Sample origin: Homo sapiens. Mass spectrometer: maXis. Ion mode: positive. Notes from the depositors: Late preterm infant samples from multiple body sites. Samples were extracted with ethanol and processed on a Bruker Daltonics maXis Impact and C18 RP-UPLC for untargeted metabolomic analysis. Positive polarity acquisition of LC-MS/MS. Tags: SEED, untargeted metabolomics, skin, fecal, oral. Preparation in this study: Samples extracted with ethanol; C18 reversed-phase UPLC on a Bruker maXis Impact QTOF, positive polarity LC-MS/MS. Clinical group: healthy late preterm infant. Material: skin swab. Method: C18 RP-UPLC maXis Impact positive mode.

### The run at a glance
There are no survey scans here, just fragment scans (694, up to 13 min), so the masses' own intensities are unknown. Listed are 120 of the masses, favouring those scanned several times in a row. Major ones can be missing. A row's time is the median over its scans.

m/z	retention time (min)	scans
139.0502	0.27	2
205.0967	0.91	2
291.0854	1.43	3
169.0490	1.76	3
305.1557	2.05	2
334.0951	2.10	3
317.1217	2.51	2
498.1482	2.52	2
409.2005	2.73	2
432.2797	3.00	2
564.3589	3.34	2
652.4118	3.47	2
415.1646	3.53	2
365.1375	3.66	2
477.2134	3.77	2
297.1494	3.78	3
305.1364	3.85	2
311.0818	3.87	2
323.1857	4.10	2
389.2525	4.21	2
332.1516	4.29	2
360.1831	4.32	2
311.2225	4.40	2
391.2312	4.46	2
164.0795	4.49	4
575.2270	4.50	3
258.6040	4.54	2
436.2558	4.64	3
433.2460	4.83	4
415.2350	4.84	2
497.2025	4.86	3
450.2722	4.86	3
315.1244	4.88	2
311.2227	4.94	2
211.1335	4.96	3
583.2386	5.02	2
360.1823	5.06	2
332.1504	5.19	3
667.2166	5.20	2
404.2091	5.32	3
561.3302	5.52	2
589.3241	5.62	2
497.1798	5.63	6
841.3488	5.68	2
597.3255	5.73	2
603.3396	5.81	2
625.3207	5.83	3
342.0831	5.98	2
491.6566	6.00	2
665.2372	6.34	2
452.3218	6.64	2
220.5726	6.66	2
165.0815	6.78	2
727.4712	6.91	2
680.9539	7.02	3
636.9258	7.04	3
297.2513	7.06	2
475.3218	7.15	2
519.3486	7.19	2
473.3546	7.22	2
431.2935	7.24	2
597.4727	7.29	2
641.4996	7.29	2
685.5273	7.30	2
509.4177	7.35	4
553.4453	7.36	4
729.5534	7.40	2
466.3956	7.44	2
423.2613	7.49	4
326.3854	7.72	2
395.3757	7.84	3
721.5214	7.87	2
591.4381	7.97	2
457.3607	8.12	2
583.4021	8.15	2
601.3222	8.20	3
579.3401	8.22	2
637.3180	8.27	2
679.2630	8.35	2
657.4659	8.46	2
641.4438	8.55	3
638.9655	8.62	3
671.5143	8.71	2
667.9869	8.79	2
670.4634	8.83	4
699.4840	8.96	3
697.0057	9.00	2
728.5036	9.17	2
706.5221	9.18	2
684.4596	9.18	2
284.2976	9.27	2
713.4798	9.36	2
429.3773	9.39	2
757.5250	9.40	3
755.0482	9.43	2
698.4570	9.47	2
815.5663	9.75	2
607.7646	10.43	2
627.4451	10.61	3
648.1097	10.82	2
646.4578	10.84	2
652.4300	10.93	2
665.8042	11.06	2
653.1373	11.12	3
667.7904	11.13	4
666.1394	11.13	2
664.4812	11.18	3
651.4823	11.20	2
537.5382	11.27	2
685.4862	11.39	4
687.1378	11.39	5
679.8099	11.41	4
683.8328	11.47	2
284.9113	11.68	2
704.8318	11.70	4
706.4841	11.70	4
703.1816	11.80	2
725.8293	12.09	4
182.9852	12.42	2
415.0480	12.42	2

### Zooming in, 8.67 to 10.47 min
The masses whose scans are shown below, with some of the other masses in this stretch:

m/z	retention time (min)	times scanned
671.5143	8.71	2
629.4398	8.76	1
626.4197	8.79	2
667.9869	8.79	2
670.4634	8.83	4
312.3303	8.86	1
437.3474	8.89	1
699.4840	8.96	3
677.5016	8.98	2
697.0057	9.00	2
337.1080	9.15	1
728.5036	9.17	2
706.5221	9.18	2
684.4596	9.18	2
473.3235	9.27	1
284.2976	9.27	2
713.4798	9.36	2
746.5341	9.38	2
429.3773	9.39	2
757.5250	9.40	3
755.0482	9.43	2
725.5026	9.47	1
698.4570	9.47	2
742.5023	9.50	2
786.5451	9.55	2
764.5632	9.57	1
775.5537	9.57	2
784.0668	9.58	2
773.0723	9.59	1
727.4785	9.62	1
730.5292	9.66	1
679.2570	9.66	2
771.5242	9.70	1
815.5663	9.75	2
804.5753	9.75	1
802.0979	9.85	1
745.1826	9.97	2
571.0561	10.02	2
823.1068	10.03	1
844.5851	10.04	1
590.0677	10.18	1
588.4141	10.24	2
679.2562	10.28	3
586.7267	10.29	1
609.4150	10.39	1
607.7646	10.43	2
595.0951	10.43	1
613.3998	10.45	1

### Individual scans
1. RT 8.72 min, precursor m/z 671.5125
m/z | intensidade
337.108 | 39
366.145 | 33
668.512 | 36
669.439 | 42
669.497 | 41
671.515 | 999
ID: Ion formula probably C37H72N2O6P+. A better scan would help confirm this.

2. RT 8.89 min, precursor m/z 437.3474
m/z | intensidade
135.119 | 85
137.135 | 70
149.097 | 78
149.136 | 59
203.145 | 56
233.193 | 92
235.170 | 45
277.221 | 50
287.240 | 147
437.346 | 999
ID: Ion formula C30H45O2+; adduct and structure open. A better scan would help confirm this.
Peak formulas, by exact mass:
- 149.097 = C10H13O+
- 203.145 = C14H19O+
- 233.193 = C16H25O+
- 235.170 = C15H23O2+
- 287.240 = C20H31O+
- 437.346 = precursor
Structure candidates for C30H44O2 [M+H]+, most likely first:
- CC1CCC2(C)CCC3(C)C(=CC(=O)C4C5(C)C=CC(=O)C(C)(C)C5CCC43C)C2C1C (in silico), p=7%
- CC1(C)CCC2(C)CCC3(C)C(=CC(=O)C4C5(C)C=CC(=O)C(C)(C)C5CCC43C)C2C1 (in silico), p=4%
- not listed, p=89%

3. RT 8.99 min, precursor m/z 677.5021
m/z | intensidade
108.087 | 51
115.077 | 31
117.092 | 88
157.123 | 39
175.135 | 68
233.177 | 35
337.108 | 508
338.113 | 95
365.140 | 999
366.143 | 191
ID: Ion formula probably C37H70N2NaO7+. A better scan would help confirm this.

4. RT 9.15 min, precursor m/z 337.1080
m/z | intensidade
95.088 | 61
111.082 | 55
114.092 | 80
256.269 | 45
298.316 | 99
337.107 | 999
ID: Ion formula probably C18H18NaO5+. A better scan would help confirm this.

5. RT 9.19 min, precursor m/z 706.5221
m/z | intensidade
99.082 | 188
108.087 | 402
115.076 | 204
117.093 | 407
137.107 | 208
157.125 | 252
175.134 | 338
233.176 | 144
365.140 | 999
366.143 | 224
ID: Ion formula probably C41H73NO6P+. This ion alone may not settle the call.

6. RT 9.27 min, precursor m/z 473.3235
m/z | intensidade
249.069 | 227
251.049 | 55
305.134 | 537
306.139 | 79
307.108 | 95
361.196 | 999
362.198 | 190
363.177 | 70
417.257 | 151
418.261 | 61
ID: Ion formula probably C29H46O3P+. A better scan would help confirm this.
Peak formulas, by exact mass:
- 305.134 = C17H22O3P+
- 361.196 = C21H30O3P+
- 417.257 = C25H38O3P+
Structure candidates for C29H45O3P [M+H]+, most likely first:
- CC(C)(C)c1ccc(OP(C)(=O)Oc2ccc(C(C)(C)C)cc2C(C)(C)C)c(C(C)(C)C)c1, p=16%
- bis(2,4-ditert-butylphenyl) methyl phosphite, COP(Oc1ccc(C(C)(C)C)cc1C(C)(C)C)Oc1ccc(C(C)(C)C)cc1C(C)(C)C, p=9%
- Cc1cc(C(C)(C)C)c(OP(O)Oc2ccc(C(C)(C)C)cc2C(C)(C)C)c(C(C)(C)C)c1, p=7%
- not listed, p=68%

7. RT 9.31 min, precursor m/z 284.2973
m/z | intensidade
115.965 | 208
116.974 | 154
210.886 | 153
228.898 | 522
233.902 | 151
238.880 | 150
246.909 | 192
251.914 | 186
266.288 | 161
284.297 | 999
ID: Likely inorganic or metal-containing ion.

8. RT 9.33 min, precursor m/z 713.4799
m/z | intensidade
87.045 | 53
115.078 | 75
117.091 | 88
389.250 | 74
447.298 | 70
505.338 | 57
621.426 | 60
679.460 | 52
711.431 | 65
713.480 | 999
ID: By mass alone: 87.045 C4H7O2+.

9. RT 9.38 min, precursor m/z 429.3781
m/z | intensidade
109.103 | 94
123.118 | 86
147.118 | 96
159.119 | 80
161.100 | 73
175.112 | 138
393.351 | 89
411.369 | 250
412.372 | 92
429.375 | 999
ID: Ion formula C29H49O2+; adduct and structure open. A better scan would help confirm this.

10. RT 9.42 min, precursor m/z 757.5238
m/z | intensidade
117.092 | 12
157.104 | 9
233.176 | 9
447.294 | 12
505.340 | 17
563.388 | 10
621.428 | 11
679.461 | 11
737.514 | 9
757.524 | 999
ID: Ion formula probably C42H75N2NaO6P+. This ion alone may not settle the call.
Peak formulas, by exact mass:
- 117.092 = C6H13O2+
- 757.524 = precursor

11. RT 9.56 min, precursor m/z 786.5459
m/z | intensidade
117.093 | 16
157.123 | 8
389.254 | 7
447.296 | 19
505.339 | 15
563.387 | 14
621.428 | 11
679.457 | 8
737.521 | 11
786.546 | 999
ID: Ion formula probably C44H78NNaO7P+. This ion alone may not settle the call.

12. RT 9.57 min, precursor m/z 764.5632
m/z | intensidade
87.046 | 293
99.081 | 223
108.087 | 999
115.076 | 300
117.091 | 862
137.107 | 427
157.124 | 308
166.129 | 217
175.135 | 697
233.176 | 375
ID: Ion formula probably C44H79NO7P+. A better scan would help confirm this.
Peak formulas, by exact mass:
- 87.046 = C4H7O2+
- 99.081 = C6H11O+
- 115.076 = C6H11O2+
- 117.091 = C6H13O2+
- 157.124 = C9H17O2+
- 233.176 = C12H25O4+

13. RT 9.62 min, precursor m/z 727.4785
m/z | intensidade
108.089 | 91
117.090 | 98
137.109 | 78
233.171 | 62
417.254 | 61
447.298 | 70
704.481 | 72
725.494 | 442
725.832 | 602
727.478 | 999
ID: By mass alone: 137.109 C8H13N2+.

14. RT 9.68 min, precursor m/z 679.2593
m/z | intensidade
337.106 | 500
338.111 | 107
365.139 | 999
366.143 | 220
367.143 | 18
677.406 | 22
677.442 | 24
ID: Tentative formulas, best first: C33H43O15+ 0.40; C31H44NaO15+ 0.11.

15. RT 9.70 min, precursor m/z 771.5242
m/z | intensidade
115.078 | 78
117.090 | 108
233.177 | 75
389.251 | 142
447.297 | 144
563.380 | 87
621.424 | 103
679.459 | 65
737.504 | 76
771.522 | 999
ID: Unassigned.

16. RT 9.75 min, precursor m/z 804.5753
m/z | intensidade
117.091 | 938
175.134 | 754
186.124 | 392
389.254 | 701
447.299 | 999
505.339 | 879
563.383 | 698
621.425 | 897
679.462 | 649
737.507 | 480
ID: Unassigned.

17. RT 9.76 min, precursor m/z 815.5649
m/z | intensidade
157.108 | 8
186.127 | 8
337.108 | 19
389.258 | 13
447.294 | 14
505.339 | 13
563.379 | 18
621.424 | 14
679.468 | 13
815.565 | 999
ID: Ion formula probably C46H81NaO8P+. This ion alone may not settle the call.
Peak formulas, by exact mass:
- 505.339 = C28H51NaO4P+
- 563.379 = C31H57NaO5P+
- 815.565 = precursor

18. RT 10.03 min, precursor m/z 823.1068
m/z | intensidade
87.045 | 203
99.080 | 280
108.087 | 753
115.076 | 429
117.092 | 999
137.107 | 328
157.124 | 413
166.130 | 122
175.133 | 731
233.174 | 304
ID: By mass alone: 157.124 C9H17O2+, 87.045 C4H7O2+.

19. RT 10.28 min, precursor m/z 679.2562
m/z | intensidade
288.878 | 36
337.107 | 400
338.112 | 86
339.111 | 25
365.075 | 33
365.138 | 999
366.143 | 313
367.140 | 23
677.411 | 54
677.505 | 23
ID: Tentative formulas, best first: C33H43O15+ 0.23; C31H44NaO15+ 0.20.

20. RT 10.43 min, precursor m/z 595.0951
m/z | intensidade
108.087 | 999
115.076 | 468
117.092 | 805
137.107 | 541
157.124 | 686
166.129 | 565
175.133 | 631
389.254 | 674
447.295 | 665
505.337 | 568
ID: No annotation.

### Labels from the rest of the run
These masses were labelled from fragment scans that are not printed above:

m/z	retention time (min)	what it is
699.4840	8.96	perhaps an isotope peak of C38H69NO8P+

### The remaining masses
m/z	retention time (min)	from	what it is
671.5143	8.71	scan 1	tentatively C37H72N2O6P+
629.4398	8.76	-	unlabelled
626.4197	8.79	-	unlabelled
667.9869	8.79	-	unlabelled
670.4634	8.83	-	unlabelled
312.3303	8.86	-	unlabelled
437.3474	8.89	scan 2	probably C30H45O2+
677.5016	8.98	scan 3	tentatively C37H70N2NaO7+
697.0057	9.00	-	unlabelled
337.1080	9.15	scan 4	tentatively C18H18NaO5+
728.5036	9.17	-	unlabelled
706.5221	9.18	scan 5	tentatively C41H73NO6P+
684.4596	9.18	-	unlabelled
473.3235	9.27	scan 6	tentatively C29H46O3P+
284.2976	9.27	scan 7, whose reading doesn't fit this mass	unlabelled
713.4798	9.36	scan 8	unlabelled
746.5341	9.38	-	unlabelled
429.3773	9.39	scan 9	probably C29H49O2+
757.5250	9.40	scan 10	tentatively C42H75N2NaO6P+
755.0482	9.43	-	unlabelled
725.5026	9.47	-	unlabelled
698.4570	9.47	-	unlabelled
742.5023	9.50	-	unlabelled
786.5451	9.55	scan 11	tentatively C44H78NNaO7P+
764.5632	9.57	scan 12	tentatively C44H79NO7P+
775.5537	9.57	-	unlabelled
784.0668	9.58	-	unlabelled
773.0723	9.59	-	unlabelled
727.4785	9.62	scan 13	unlabelled
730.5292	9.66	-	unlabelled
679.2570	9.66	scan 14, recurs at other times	unlabelled (perhaps background, or a peak's tail)
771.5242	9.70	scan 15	unlabelled
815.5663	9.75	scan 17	tentatively C46H81NaO8P+
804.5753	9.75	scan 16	unlabelled
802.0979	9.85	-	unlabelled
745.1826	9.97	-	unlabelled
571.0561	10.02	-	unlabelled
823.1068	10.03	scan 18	unlabelled
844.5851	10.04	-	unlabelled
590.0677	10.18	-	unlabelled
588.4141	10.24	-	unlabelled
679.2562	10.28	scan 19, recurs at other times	unlabelled (perhaps background, or a peak's tail)
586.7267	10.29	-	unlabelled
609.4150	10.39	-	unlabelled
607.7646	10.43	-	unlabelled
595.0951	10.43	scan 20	unlabelled
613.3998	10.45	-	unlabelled